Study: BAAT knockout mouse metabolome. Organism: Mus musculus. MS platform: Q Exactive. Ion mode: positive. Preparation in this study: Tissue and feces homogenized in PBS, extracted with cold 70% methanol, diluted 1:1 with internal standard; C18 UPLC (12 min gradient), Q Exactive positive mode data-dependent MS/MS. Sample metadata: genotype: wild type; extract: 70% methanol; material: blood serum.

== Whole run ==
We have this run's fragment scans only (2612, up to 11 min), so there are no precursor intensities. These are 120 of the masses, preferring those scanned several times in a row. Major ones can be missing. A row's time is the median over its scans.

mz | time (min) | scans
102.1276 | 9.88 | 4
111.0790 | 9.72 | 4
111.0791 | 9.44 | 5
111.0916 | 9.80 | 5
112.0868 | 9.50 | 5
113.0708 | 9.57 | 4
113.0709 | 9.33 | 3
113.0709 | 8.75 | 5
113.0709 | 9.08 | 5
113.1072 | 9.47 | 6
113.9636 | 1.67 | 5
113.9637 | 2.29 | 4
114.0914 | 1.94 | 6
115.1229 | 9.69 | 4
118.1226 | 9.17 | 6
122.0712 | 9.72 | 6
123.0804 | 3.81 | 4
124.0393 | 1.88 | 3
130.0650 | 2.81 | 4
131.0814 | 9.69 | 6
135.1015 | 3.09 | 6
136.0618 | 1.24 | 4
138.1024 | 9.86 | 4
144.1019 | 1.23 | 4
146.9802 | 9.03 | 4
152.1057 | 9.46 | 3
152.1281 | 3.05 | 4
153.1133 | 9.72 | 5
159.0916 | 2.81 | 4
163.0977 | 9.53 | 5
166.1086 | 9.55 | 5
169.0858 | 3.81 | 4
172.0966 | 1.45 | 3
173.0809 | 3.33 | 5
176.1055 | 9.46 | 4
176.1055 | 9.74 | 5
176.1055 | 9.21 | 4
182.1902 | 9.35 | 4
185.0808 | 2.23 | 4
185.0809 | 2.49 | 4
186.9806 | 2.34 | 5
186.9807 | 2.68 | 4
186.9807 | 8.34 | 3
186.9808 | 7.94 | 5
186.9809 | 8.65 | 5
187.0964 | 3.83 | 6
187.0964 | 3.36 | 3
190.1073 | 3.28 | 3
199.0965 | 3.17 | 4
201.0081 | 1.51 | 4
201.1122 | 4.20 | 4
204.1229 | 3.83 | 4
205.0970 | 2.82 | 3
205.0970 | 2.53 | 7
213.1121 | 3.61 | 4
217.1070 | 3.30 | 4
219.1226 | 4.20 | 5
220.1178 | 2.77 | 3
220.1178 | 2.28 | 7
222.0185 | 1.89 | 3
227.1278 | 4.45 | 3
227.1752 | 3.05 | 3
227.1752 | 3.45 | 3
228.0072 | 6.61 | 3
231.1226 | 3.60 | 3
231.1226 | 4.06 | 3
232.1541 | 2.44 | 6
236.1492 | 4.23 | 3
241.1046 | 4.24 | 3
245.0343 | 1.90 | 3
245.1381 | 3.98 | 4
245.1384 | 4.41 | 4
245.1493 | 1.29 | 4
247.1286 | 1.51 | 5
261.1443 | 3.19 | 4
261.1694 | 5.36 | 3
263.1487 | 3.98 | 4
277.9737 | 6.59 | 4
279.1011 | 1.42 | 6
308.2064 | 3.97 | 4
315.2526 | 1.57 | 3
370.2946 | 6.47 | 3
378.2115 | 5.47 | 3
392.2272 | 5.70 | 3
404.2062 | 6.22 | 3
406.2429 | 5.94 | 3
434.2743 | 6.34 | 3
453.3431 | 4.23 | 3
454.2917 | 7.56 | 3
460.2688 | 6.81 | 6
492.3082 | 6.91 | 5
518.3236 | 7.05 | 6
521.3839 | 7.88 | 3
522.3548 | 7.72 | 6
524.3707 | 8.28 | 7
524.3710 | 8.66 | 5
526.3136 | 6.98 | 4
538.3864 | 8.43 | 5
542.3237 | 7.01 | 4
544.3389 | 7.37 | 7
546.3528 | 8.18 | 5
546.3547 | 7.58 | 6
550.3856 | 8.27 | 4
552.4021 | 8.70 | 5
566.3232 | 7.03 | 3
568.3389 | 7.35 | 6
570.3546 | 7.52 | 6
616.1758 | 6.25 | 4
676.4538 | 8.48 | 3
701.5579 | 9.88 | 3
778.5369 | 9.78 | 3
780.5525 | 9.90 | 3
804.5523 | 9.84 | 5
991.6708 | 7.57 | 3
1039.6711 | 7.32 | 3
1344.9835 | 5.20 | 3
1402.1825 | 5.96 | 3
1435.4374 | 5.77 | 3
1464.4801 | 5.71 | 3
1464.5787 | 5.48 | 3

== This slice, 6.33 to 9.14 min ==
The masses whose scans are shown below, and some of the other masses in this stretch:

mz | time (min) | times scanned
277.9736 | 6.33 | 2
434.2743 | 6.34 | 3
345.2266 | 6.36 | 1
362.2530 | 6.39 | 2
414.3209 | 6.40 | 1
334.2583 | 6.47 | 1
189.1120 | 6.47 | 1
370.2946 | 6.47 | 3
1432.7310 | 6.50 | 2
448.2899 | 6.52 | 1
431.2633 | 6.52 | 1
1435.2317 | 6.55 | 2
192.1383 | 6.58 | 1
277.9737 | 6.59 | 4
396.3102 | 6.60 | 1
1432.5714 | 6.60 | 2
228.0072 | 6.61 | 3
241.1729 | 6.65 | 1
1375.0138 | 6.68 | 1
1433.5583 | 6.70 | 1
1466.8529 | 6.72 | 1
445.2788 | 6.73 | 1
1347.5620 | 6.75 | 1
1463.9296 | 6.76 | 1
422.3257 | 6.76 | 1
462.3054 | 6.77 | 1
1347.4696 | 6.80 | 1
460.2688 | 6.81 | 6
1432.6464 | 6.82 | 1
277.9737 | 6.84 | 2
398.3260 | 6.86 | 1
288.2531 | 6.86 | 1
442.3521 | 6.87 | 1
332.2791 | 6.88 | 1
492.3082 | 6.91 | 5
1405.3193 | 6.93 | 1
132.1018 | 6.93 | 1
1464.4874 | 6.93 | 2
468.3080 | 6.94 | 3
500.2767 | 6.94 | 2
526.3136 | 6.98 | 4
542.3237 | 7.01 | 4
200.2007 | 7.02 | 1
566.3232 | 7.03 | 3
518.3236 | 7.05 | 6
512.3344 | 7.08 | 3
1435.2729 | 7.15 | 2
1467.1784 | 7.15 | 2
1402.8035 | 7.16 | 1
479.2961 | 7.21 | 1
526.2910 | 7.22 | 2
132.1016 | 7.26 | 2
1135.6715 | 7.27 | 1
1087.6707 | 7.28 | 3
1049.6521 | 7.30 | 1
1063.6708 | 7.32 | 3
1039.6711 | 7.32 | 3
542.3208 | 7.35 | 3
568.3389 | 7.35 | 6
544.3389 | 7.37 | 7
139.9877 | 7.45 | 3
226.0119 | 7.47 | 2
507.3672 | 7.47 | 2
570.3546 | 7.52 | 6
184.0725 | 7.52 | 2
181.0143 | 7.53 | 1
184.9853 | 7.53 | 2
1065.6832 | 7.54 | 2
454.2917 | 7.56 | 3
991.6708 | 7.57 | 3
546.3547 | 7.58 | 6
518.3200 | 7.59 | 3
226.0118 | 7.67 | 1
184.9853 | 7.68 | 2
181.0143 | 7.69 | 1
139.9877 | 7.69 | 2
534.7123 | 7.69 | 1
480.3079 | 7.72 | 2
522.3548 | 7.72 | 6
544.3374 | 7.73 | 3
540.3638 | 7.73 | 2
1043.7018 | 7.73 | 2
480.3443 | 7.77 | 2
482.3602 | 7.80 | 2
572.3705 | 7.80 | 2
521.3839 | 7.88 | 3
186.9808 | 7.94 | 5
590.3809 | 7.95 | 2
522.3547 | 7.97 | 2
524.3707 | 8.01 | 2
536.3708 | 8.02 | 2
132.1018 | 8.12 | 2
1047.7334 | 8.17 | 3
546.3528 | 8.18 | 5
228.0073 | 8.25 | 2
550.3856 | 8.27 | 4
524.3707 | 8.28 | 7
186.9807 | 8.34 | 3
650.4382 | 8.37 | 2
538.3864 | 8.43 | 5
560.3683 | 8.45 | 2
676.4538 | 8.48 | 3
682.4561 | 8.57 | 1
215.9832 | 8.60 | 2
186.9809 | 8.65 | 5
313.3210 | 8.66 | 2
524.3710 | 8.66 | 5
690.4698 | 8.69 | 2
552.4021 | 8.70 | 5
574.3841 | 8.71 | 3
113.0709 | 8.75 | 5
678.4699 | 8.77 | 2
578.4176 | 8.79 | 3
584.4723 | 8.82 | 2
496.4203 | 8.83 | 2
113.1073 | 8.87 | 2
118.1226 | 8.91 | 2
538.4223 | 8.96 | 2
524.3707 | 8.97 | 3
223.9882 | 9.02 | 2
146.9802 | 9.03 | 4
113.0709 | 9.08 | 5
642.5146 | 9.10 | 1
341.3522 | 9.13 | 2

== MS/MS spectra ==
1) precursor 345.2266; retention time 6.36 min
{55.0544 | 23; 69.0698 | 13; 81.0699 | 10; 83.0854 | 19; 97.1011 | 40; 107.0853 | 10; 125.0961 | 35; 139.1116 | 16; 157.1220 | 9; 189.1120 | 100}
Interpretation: Ion C18H33O6+, likely [M+H]+ of C18H32O6; structure open.
Ranked candidates for C18H32O6 [M+H]+:
- O=C(O)CCCCCCCCOC(=O)CCCCCCCC(=O)O (in silico) (0.10)
- CCCCCCC(CC(=O)O)OC(=O)CCCCCCCC(=O)O (in silico) (0.03)
- none of these (0.87)
Annotated peaks:
- 189.1120 C9H17O4+
- 157.1220 C9H17O2+
- 139.1116 C9H15O+
- 125.0961 C8H13O+
- 107.0853 C8H11+
- 97.1011 C7H13+
- 83.0854 C6H11+
- 81.0699 C6H9+
- 69.0698 C5H9+
- 55.0544 C4H7+

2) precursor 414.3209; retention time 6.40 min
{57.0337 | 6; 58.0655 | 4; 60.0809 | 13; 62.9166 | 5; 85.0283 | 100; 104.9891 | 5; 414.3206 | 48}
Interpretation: Fragments are those of a acylcarnitine. Mass fits CAR 16:1;O, C23H43NO5, as [M+H]+.
Annotated peaks:
- 414.3206 precursor
- 85.0283 C4H5O2+
- 60.0809 C3H10N+
- 58.0655 C3H8N+
- 57.0337 C3H5O+

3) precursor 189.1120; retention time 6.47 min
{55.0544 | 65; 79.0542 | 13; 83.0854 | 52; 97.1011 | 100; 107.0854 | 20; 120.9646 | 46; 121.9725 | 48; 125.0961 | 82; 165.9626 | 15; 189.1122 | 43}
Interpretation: The ion is C9H17O4+.
Annotated peaks:
- 189.1122 precursor
- 125.0961 C8H13O+
- 107.0854 C8H11+
- 97.1011 C7H13+
- 83.0854 C6H11+
- 79.0542 C6H7+
- 55.0544 C4H7+

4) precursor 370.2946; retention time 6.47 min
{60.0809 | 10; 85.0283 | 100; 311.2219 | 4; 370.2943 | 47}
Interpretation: Fragments are those of a acylcarnitine. Mass fits CAR 14:1, C21H39NO4, as [M+H]+.
Annotated peaks:
- 370.2943 precursor
- 85.0283 C4H5O2+
- 60.0809 C3H10N+

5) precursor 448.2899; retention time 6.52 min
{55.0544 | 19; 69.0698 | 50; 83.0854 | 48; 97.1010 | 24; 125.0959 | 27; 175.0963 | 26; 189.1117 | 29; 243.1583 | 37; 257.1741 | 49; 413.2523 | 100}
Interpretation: Ion C22H42NO8+, likely [M+NH4]+ of C22H38O8; structure open.
Ranked candidates for C22H38O8 [M+NH4]+:
- CC(C)(COC(=O)CCCCCCCC(=O)O)COC(=O)CCCCCCC(=O)O (in silico) (0.12)
- 9-[4-(8-carboxyoctanoyloxy)butoxy]-9-oxononanoic acid, O=C(O)CCCCCCCC(=O)OCCCCOC(=O)CCCCCCCC(=O)O (0.04)
- none of these (0.84)
Annotated peaks:
- 413.2523 C22H37O7+
- 257.1741 C14H25O4+
- 243.1583 C13H23O4+
- 189.1117 C9H17O4+
- 175.0963 C8H15O4+
- 125.0959 C8H13O+
- 97.1010 C7H13+
- 83.0854 C6H11+
- 69.0698 C5H9+
- 55.0544 C4H7+

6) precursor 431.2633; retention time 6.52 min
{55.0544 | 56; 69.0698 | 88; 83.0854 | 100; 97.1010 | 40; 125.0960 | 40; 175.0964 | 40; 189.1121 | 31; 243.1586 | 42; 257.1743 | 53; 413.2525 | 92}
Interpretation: Elutes with scan 5, and the two masses fit one molecule, C22H38O8, as [M+NH4]+ there and [M+H]+ here. The ion is then C22H39O8+.
Ranked candidates for C22H38O8 [M+H]+:
- CC(C)(COC(=O)CCCCCCCC(=O)O)COC(=O)CCCCCCC(=O)O (in silico) (0.22)
- none of these (0.78)
Annotated peaks:
- 413.2525 C22H37O7+
- 257.1743 C14H25O4+
- 243.1586 C13H23O4+
- 189.1121 C9H17O4+
- 175.0964 C8H15O4+
- 125.0960 C8H13O+
- 97.1010 C7H13+
- 83.0854 C6H11+
- 69.0698 C5H9+
- 55.0544 C4H7+

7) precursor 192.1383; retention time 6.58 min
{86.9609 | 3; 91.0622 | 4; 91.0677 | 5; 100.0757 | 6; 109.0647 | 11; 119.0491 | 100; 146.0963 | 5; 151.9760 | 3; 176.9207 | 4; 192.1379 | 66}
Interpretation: The ion is C12H18NO+.
Annotated peaks:
- 192.1379 precursor
- 146.0963 C10H12N+
- 119.0491 C8H7O+
- 109.0647 C7H9O+
- 100.0757 C5H10NO+

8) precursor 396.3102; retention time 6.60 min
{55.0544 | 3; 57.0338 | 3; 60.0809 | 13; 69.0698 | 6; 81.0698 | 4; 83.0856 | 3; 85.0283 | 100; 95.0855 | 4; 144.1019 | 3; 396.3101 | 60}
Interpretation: The ion is C23H42NO4+. Class: Fatty Acyls.
Annotated peaks:
- 396.3101 precursor
- 85.0283 C4H5O2+
- 69.0698 C5H9+
- 60.0809 C3H10N+

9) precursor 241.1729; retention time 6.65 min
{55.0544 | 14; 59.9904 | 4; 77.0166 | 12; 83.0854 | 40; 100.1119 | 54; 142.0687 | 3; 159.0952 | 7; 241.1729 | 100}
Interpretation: Putatively N,N'-Dicyclohexylthiourea (C13H24N2S, [M+H]+): S=C(NC1CCCCC1)NC1CCCCC1.
Annotated peaks:
- 241.1729 precursor
- 159.0952 C7H15N2S+ from *NC(=S)NC1CCCCC1
- 142.0687 C7H12NS+ from *C(=S)NC1CCCCC1
- 100.1119 C6H14N+ from *NC1CCCCC1
- 83.0854 C6H11+ from *C1CCCCC1
- 59.9904 CH2NS+
- 55.0544 C4H7+

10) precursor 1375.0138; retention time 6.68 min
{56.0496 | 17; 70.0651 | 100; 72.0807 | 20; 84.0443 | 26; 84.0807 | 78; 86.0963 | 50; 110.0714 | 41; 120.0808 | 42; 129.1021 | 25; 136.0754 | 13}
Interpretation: Small ions: 136.0754 C8H10NO+, 129.1021 C6H13N2O+, 120.0808 C8H10N+, 110.0714 C5H8N3+, 86.0963 C5H12N+, 84.0807 C5H10N+, 84.0443 C4H6NO+, 72.0807 C4H10N+, 70.0651 C4H8N+, 56.0496 C3H6N+. Often a marker: 120.0808 (phenylalanine immonium), 110.0714 (histidine immonium), 86.0963 (leucine or isoleucine immonium); isomers are possible.

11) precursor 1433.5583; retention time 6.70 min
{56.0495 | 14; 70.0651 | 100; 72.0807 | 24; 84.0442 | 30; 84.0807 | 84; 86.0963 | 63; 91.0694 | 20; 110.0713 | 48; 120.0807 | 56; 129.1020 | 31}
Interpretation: Small ions: 129.1020 C6H13N2O+, 120.0807 C8H10N+, 110.0713 C5H8N3+, 86.0963 C5H12N+, 84.0807 C5H10N+, 84.0442 C4H6NO+, 72.0807 C4H10N+, 70.0651 C4H8N+, 56.0495 C3H6N+. Often a marker: 120.0807 (phenylalanine immonium), 110.0713 (histidine immonium), 86.0963 (leucine or isoleucine immonium); isomers are possible.

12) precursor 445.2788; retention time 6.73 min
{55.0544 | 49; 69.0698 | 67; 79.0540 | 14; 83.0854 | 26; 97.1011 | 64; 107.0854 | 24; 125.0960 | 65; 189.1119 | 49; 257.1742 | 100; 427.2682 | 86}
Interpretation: Ion C23H41O8+, likely [M+H]+ of C23H40O8; structure open.
Ranked candidates for C23H40O8 [M+H]+:
- CC(C)(COC(=O)CCCCCCCC(=O)O)COC(=O)CCCCCCCC(=O)O (in silico) (0.14)
- none of these (0.86)
Annotated peaks:
- 427.2682 C23H39O7+
- 257.1742 C14H25O4+
- 189.1119 C9H17O4+
- 125.0960 C8H13O+
- 107.0854 C8H11+
- 97.1011 C7H13+
- 83.0854 C6H11+
- 79.0540 C6H7+
- 69.0698 C5H9+
- 55.0544 C4H7+

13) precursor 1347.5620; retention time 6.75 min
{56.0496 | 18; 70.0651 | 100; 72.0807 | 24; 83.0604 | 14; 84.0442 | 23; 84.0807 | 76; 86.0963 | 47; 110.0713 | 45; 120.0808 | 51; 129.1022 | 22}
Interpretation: Small ions: 129.1022 C6H13N2O+, 120.0808 C8H10N+, 110.0713 C5H8N3+, 86.0963 C5H12N+, 84.0807 C5H10N+, 84.0442 C4H6NO+, 83.0604 C4H7N2+, 72.0807 C4H10N+, 70.0651 C4H8N+, 56.0496 C3H6N+. Often a marker: 120.0808 (phenylalanine immonium), 110.0713 (histidine immonium), 86.0963 (leucine or isoleucine immonium); isomers are possible.

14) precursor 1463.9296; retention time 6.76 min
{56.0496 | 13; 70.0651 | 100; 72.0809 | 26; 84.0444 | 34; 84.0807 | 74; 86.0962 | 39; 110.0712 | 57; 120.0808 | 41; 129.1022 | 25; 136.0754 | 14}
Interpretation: Small ions: 136.0754 C8H10NO+, 129.1022 C6H13N2O+, 120.0808 C8H10N+, 110.0712 C5H8N3+, 86.0962 C5H12N+, 84.0807 C5H10N+, 84.0444 C4H6NO+, 72.0809 C4H10N+, 70.0651 C4H8N+, 56.0496 C3H6N+. Often a marker: 120.0808 (phenylalanine immonium), 110.0712 (histidine immonium), 86.0962 (leucine or isoleucine immonium); isomers are possible.

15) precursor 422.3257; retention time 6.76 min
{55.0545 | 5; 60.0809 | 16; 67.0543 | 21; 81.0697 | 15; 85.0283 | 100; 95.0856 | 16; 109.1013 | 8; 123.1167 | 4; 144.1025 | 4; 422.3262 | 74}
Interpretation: The ion is C25H44NO4+.
Annotated peaks:
- 422.3262 precursor
- 123.1167 C9H15+
- 109.1013 C8H13+
- 95.0856 C7H11+
- 85.0283 C4H5O2+
- 81.0697 C6H9+
- 67.0543 C5H7+
- 60.0809 C3H10N+
- 55.0545 C4H7+

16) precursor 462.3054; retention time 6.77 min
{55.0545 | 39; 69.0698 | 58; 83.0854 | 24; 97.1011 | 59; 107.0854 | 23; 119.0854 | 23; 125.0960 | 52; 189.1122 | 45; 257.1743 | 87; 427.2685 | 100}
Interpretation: Comes out with scan 12, and together they fit one molecule, C23H40O8, as [M+H]+ there and [M+NH4]+ here. The ion is then C23H44NO8+.
Ranked candidates for C23H40O8 [M+NH4]+:
- CC(C)(COC(=O)CCCCCCCC(=O)O)COC(=O)CCCCCCCC(=O)O (in silico) (0.13)
- O=C(O)CCCCCCCC(=O)OCCCCCOC(=O)CCCCCCCC(=O)O (in silico) (0.03)
- none of these (0.84)
Annotated peaks:
- 427.2685 C23H39O7+
- 257.1743 C14H25O4+
- 189.1122 C9H17O4+
- 125.0960 C8H13O+
- 119.0854 C9H11+
- 107.0854 C8H11+
- 97.1011 C7H13+
- 83.0854 C6H11+
- 69.0698 C5H9+
- 55.0545 C4H7+

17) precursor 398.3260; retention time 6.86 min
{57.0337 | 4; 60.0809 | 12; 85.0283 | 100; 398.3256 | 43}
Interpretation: CAR 16:1, C23H43NO4, [M+H]+; acylcarnitine by its class-specific fragments.
Annotated peaks:
- 398.3256 precursor
- 85.0283 C4H5O2+
- 60.0809 C3H10N+

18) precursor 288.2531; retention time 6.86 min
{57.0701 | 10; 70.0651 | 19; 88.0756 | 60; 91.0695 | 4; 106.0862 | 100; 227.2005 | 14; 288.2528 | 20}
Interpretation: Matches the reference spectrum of Lauryl diethanolamide. Formula C16H33NO3, ion [M+H]+, structure C(=O)(CCCCCCCCCCC)N(CCO)CCO. Chain isomers are possible.
Annotated peaks:
- 288.2528 precursor
- 227.2005 C14H27O2+
- 106.0862 C4H12NO2+
- 88.0756 C4H10NO+
- 70.0651 C4H8N+
- 57.0701 C4H9+

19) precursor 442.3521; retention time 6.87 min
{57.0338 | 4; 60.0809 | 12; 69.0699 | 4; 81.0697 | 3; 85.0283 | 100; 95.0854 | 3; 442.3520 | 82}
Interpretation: CAR 18:1;O, C25H47NO5, [M+H]+; acylcarnitine by its class-specific fragments.
Annotated peaks:
- 442.3520 precursor
- 85.0283 C4H5O2+
- 60.0809 C3H10N+
- 57.0338 C3H5O+

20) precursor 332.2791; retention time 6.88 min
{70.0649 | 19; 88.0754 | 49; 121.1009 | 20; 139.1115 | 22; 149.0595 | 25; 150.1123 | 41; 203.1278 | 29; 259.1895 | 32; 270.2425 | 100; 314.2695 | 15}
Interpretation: Ion C18H38NO4+, likely [M+H]+ of C18H37NO4; structure open.
Ranked candidates for C18H37NO4 [M+H]+:
- CCCCCCCCCCCC(=O)N(CCO)CCOCCO (in silico) (0.19)
- none of these (0.81)
Annotated peaks:
- 314.2695 C18H36NO3+
- 270.2425 C16H32NO2+
- 259.1895 C14H27O4+
- 203.1278 C10H19O4+
- 150.1123 C6H16NO3+
- 139.1115 C9H15O+
- 121.1009 C9H13+
- 88.0754 C4H10NO+
- 70.0649 C4H8N+

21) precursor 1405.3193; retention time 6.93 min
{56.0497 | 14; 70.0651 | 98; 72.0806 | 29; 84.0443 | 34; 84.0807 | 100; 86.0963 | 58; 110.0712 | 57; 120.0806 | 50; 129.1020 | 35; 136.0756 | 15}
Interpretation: Small ions: 136.0756 C8H10NO+, 129.1020 C6H13N2O+, 120.0806 C8H10N+, 110.0712 C5H8N3+, 86.0963 C5H12N+, 84.0807 C5H10N+, 84.0443 C4H6NO+, 72.0806 C4H10N+, 70.0651 C4H8N+, 56.0497 C3H6N+. Often a marker: 136.0756 (tyrosine immonium), 120.0806 (phenylalanine immonium), 110.0712 (histidine immonium); isomers are possible.

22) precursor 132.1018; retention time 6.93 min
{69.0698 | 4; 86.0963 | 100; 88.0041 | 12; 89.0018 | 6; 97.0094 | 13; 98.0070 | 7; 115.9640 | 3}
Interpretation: Ion C6H14NO2+, likely [M+H]+ of C6H13NO2; structure open.
Ranked candidates for C6H13NO2 [M+H]+:
- Leucine, CC(C)CC(N)C(=O)O (0.13)
- Isoleucine, CCC(C)C(N)C(=O)O (0.06)
- Norleucine, CCCCC(N)C(=O)O (0.04)
- none of these (0.77)
Annotated peaks:
- 86.0963 C5H12N+

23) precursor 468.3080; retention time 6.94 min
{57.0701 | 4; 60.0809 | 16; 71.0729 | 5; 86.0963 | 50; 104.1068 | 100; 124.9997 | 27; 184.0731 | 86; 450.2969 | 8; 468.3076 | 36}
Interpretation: Lipid: LPC 14:0 (C22H46NO7P, [M+H]+).
Annotated peaks:
- 468.3076 precursor
- 450.2969 C22H45NO6P+
- 184.0731 C5H15NO4P+
- 124.9997 C2H6O4P+
- 104.1068 C5H14NO+
- 86.0963 C5H12N+
- 60.0809 C3H10N+
- 57.0701 C4H9+

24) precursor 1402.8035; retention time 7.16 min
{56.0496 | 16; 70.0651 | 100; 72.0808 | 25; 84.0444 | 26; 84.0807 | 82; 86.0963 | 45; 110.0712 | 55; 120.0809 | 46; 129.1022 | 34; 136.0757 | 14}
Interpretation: Small ions: 136.0757 C8H10NO+, 129.1022 C6H13N2O+, 120.0809 C8H10N+, 110.0712 C5H8N3+, 86.0963 C5H12N+, 84.0807 C5H10N+, 84.0444 C4H6NO+, 72.0808 C4H10N+, 70.0651 C4H8N+, 56.0496 C3H6N+. Often a marker: 120.0809 (phenylalanine immonium), 110.0712 (histidine immonium), 86.0963 (leucine or isoleucine immonium); isomers are possible.

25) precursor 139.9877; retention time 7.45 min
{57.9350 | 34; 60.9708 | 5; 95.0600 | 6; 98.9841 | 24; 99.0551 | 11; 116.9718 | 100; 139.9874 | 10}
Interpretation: Likely inorganic or metal-containing ion. This scan alone may not settle the call.

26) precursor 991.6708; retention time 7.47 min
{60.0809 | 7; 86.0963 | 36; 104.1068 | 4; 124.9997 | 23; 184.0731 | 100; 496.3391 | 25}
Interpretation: Best ion formula, uncertain: C48H101N2O14P2+.
Annotated peaks:
- 496.3391 C24H51NO7P+
- 184.0731 C5H15NO4P+
- 124.9997 C2H6O4P+
- 86.0963 C5H12N+
- 60.0809 C3H10N+

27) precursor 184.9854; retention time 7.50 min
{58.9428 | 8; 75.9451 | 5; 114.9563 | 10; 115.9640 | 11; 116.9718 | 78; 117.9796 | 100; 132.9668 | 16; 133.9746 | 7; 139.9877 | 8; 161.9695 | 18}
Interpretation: Likely inorganic or metal-containing ion.

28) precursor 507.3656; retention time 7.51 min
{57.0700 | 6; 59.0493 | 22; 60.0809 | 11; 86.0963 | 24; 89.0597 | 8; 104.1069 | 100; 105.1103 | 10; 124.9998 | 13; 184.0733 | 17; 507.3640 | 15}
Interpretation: Tentatively the lipid LPC O-18:2 (C26H52NO6P, [M+H]+). What was isolated is the M+1 isotope of that ion.

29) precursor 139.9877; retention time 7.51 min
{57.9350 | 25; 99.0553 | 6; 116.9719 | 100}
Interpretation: Likely inorganic or metal-containing ion.

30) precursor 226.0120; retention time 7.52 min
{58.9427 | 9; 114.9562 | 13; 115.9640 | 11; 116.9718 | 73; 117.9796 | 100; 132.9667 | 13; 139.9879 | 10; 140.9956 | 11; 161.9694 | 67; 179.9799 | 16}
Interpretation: Likely inorganic or metal-containing ion.

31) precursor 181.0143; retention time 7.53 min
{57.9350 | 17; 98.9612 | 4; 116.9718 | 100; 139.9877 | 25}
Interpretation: Likely inorganic or metal-containing ion.

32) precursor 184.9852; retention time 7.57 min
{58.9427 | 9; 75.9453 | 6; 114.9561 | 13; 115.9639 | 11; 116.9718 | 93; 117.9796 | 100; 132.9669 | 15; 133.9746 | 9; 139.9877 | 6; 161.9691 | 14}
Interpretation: Likely inorganic or metal-containing ion.

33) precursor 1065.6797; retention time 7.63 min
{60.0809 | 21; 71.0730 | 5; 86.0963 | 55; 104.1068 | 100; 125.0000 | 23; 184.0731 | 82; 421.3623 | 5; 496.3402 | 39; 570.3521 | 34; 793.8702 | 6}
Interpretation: Likely the lipid LPC 18:1 (C26H52NO7P, [2M+Na]+). This ion alone may not settle the call.
Annotated peaks:
- 421.3623 C22H49N2O5+
- 104.1068 C5H14NO+
- 86.0963 C5H12N+
- 60.0809 C3H10N+

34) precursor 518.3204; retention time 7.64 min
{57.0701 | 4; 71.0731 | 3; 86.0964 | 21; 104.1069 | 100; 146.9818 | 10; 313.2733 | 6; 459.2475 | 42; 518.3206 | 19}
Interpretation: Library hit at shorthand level: LPC 16:0 | C24H50NO7P | [M+Na]+.
Annotated peaks:
- 518.3206 precursor
- 459.2475 C21H41NaO7P+
- 313.2733 C19H37O3+
- 146.9818 C2H5NaO4P+
- 104.1069 C5H14NO+
- 86.0964 C5H12N+
- 57.0701 C4H9+

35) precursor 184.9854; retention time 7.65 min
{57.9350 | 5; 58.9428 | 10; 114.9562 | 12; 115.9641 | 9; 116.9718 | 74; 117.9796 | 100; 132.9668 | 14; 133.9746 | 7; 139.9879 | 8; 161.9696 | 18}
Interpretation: Likely inorganic or metal-containing ion.

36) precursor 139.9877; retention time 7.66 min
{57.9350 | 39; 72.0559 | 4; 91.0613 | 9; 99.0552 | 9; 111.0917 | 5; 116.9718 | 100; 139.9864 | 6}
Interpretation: Likely inorganic or metal-containing ion. This scan alone may not settle the call.

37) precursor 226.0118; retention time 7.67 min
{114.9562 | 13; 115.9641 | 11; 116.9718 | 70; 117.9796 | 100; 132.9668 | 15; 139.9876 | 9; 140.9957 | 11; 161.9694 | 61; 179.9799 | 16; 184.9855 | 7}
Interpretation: Likely inorganic or metal-containing ion.

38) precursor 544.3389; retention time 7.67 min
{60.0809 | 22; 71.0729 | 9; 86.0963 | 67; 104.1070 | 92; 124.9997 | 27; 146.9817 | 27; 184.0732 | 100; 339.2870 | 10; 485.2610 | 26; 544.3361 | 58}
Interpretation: Best ion formula, uncertain: C26H52NNaO7P+.
Annotated peaks:
- 544.3361 precursor
- 339.2870 C19H40NaO3+
- 146.9817 C2H5NaO4P+
- 104.1070 C5H14NO+
- 86.0963 C5H12N+
- 60.0809 C3H10N+

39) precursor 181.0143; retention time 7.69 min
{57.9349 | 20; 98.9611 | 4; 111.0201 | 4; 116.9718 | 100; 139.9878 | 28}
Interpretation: Likely inorganic or metal-containing ion.

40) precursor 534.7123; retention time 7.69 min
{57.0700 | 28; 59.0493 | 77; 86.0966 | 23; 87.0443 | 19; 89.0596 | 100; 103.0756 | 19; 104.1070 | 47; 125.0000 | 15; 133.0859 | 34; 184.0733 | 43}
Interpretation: Small ions: 133.0859 C6H13O3+, 104.1070 C5H14NO+, 103.0756 C5H11O2+, 89.0596 C4H9O2+, 87.0443 C4H7O2+, 86.0966 C5H12N+, 59.0493 C3H7O+, 57.0700 C4H9+. Often a marker: 133.0859 (polyethylene glycol unit), 104.1070 (choline), 89.0596 (polyethylene glycol unit); isomers are possible.

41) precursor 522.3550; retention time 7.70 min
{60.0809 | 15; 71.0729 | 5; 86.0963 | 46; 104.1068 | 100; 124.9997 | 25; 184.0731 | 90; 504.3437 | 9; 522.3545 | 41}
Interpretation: LPC 18:1, C26H52NO7P, [M+H]+; lysophosphatidylcholine by its class-specific fragments. Double-bond position and branching are not determined.
Annotated peaks:
- 522.3545 precursor
- 504.3437 C26H51NO6P+
- 184.0731 C5H15NO4P+
- 124.9997 C2H6O4P+
- 104.1068 C5H14NO+
- 86.0963 C5H12N+
- 60.0809 C3H10N+

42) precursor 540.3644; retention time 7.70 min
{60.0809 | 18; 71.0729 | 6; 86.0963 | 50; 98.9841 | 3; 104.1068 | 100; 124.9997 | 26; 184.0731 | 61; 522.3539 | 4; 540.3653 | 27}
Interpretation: Ion C26H55NO8P+, likely [M+H]+ of C26H54NO8P; structure open. Class: Glycerophospholipids.
Annotated peaks:
- 540.3653 precursor
- 184.0731 C5H15NO4P+
- 124.9997 C2H6O4P+
- 104.1068 C5H14NO+
- 86.0963 C5H12N+
- 60.0809 C3H10N+

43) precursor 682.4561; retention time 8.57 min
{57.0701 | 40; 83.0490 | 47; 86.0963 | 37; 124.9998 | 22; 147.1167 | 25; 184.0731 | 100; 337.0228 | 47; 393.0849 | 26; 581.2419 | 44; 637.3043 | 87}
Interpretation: Small ions: 147.1167 C11H15+, 86.0963 C5H12N+, 83.0490 C5H7O+, 57.0701 C4H9+.

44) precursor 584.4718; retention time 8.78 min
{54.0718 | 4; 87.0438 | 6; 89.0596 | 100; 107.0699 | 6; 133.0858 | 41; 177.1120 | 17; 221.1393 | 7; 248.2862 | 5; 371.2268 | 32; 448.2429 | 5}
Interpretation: Tentatively CCCCCCCCCCCCCCOCCOCCOCCOCCOCCOCCOCCOCCO or a related isomer (C30H62O9, [M+NH4]+).
Annotated peaks:
- 371.2268 C16H35O9+
- 177.1120 C8H17O4+
- 133.0858 C6H13O3+
- 107.0699 C4H11O3+
- 89.0596 C4H9O2+
- 87.0438 C4H7O2+

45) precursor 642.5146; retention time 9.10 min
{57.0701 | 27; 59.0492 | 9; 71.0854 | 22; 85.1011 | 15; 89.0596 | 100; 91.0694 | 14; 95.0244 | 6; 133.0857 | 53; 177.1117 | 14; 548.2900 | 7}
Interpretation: Tentatively CCCCCCCCCCCCCCCOCCOCCOCCOCCOCCOCCOCCOCCOCCO or a related isomer (C33H68O10, [M+NH4]+).
Annotated peaks:
- 177.1117 C8H17O4+
- 133.0857 C6H13O3+
- 89.0596 C4H9O2+
- 85.1011 C6H13+
- 71.0854 C5H11+
- 59.0492 C3H7O+
- 57.0701 C4H9+

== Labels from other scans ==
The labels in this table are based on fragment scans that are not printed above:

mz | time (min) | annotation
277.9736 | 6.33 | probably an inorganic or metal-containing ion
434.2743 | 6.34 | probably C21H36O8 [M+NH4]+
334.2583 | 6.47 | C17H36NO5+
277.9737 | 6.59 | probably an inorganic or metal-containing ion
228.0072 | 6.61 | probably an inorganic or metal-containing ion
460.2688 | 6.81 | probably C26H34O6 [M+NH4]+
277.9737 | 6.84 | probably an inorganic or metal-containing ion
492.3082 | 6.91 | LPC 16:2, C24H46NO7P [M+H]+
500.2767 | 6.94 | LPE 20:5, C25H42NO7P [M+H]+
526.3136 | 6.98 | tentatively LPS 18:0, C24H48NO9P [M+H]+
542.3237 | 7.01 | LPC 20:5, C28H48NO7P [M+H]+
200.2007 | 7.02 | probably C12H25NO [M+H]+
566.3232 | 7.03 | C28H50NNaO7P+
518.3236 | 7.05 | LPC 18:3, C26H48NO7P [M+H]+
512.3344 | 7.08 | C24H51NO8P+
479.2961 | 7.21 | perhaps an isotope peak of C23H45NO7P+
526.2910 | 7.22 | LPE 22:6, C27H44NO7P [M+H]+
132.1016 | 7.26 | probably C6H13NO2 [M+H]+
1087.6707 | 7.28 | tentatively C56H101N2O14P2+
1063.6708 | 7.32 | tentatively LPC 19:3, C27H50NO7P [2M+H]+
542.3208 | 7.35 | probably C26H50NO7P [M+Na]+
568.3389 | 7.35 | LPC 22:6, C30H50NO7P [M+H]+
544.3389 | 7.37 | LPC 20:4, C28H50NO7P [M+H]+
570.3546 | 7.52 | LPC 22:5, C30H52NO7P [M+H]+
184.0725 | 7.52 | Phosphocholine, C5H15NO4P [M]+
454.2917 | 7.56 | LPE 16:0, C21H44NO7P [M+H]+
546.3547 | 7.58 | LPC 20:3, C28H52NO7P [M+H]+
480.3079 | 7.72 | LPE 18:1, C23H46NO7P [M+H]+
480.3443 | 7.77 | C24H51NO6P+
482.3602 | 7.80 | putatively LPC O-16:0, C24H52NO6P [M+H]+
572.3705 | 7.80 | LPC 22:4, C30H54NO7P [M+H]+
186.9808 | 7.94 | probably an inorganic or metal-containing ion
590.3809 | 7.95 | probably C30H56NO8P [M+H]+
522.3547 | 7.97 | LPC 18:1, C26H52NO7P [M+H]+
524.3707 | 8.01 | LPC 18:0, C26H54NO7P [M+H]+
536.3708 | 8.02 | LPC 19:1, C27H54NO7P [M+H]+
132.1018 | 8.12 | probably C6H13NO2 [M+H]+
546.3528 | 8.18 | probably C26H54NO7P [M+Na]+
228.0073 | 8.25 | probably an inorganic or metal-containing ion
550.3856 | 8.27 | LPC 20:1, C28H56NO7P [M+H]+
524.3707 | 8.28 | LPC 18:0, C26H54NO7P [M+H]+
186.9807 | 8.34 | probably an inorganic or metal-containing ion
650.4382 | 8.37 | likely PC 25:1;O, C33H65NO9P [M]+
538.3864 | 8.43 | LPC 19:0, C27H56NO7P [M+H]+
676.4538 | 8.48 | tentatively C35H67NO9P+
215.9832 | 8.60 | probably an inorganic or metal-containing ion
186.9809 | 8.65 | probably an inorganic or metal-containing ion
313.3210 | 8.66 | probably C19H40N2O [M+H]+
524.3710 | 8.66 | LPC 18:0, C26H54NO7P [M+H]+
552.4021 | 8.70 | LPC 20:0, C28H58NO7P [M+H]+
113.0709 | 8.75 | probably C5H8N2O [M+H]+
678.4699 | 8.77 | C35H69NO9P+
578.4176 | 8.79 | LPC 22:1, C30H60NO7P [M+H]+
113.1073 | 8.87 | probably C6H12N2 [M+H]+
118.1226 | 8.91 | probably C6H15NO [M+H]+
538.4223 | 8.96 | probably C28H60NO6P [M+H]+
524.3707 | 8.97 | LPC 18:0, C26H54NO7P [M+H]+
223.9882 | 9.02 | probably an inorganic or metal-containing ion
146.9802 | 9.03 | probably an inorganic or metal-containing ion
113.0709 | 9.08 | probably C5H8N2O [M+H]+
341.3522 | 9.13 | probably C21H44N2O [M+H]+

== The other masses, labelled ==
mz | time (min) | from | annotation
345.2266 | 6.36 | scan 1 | probably C18H32O6 [M+H]+
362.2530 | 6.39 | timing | probably [M+NH4]+ of the molecule that gives 345.2266 (C18H32O6)
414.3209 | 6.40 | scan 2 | CAR 16:1;O, C23H43NO5 [M+H]+
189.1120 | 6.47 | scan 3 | C9H17O4+
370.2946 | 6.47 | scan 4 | CAR 14:1, C21H39NO4 [M+H]+
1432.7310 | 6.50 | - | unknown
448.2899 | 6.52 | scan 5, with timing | probably [M+NH4]+ of the molecule that gives 431.2633 (C22H38O8)
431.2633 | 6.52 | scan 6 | probably C22H38O8 [M+H]+
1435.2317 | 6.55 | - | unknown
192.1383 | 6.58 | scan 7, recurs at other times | C12H18NO+ (perhaps background, or a peak's tail)
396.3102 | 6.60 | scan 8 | C23H42NO4+
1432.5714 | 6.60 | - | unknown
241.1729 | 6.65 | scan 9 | putatively N,N'-Dicyclohexylthiourea, C13H24N2S [M+H]+, usually a lab contaminant
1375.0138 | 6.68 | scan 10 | unknown
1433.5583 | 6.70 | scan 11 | unknown
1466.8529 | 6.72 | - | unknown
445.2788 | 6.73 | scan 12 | probably C23H40O8 [M+H]+
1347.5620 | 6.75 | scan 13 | unknown
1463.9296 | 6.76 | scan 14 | unknown
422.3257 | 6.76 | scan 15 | C25H44NO4+
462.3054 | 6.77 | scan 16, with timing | probably [M+NH4]+ of the molecule that gives 445.2788 (C23H40O8)
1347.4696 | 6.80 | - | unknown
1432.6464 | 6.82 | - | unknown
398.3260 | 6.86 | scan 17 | CAR 16:1, C23H43NO4 [M+H]+
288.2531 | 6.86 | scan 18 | putatively Lauryl diethanolamide or an isomer, C16H33NO3 [M+H]+, usually a lab contaminant
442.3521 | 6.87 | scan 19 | CAR 18:1;O, C25H47NO5 [M+H]+
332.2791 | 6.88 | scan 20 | probably C18H37NO4 [M+H]+
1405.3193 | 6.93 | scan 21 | unknown
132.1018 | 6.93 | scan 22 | probably C6H13NO2 [M+H]+
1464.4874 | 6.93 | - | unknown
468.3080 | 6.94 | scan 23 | LPC 14:0, C22H46NO7P [M+H]+
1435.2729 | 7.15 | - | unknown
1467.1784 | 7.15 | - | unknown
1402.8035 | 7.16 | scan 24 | unknown
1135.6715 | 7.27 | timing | probably [2M+H]+ of the molecule that gives 568.3389 (LPC 22:6)
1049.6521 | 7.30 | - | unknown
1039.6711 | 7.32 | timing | probably [2M+H]+ of the molecule that gives 542.3208 (C26H50NO7P)
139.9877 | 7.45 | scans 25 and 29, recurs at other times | probably an inorganic or metal-containing ion (perhaps background, or a peak's tail)
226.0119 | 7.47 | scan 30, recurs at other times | probably an inorganic or metal-containing ion (perhaps background, or a peak's tail)
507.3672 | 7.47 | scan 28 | perhaps an isotope peak of C26H53NO6P+
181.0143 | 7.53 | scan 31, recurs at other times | probably an inorganic or metal-containing ion (perhaps background, or a peak's tail)
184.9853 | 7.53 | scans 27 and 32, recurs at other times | probably an inorganic or metal-containing ion (perhaps background, or a peak's tail)
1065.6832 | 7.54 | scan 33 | likely LPC 18:1, C26H52NO7P [2M+Na]+
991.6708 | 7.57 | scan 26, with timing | probably [2M+H]+ of the molecule that gives 518.3200 (putatively LPC 16:0)
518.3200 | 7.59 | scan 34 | putatively LPC 16:0, C24H50NO7P [M+Na]+
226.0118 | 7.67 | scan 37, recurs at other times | probably an inorganic or metal-containing ion (perhaps background, or a peak's tail)
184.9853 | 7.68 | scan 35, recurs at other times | probably an inorganic or metal-containing ion (perhaps background, or a peak's tail)
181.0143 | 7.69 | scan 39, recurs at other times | probably an inorganic or metal-containing ion (perhaps background, or a peak's tail)
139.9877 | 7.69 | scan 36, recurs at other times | probably an inorganic or metal-containing ion (perhaps background, or a peak's tail)
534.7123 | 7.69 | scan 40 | unknown
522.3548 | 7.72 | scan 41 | LPC 18:1, C26H52NO7P [M+H]+
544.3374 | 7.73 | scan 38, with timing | probably [M+Na]+ of the molecule that gives 522.3548 (LPC 18:1)
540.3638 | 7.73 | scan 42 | probably C26H54NO8P [M+H]+
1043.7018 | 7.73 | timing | probably [2M+H]+ of the molecule that gives 522.3548 (LPC 18:1)
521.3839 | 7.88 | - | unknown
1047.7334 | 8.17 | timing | probably [2M+H]+ of the molecule that gives 546.3528 (C26H54NO7P)
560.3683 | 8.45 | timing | probably [M+Na]+ of the molecule that gives 538.3864 (LPC 19:0)
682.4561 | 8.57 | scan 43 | unknown
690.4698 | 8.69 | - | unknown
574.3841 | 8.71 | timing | probably [M+Na]+ of the molecule that gives 552.4021 (LPC 20:0)
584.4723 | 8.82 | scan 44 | tentatively CCCCCCCCCCCCCCOCCOCCOCCOCCOCCOCCOCCOCCO or an isomer, C30H62O9 [M+NH4]+, usually a lab contaminant
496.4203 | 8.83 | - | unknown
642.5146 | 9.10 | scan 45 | tentatively CCCCCCCCCCCCCCCOCCOCCOCCOCCOCCOCCOCCOCCOCCO or an isomer, C33H68O10 [M+NH4]+, usually a lab contaminant

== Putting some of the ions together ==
- At 6.36 min, 2 masses probably come from one molecule, C18H32O6: 345.2266 [M+H]+ and 362.2530 [M+NH4]+.
- At 6.52 min, 2 masses probably come from one molecule, C22H38O8: 431.2633 [M+H]+ and 448.2899 [M+NH4]+.
- At 6.73 min, 2 masses probably come from one molecule, C23H40O8: 445.2788 [M+H]+ and 462.3054 [M+NH4]+.
- At 7.35 min, 2 masses probably come from one molecule, C26H50NO7P: 542.3208 [M+Na]+ and 1039.6711 [2M+H]+.
- At 7.35 min, 2 masses probably come from one molecule, LPC 22:6 (C30H50NO7P): 568.3389 [M+H]+ and 1135.6715 [2M+H]+.
- At 7.59 min, 2 masses probably come from one molecule, putatively LPC 16:0 (C24H50NO7P): 518.3200 [M+Na]+ and 991.6708 [2M+H]+.
- At 7.72 min, 3 masses probably come from one molecule, LPC 18:1 (C26H52NO7P): 522.3548 [M+H]+, 544.3374 [M+Na]+ and 1043.7018 [2M+H]+.
- At 8.18 min, 2 masses probably come from one molecule, C26H54NO7P: 546.3528 [M+Na]+ and 1047.7334 [2M+H]+.
- At 8.43 min, 2 masses probably come from one molecule, LPC 19:0 (C27H56NO7P): 538.3864 [M+H]+ and 560.3683 [M+Na]+.
- At 8.70 min, 2 masses probably come from one molecule, LPC 20:0 (C28H58NO7P): 552.4021 [M+H]+ and 574.3841 [M+Na]+.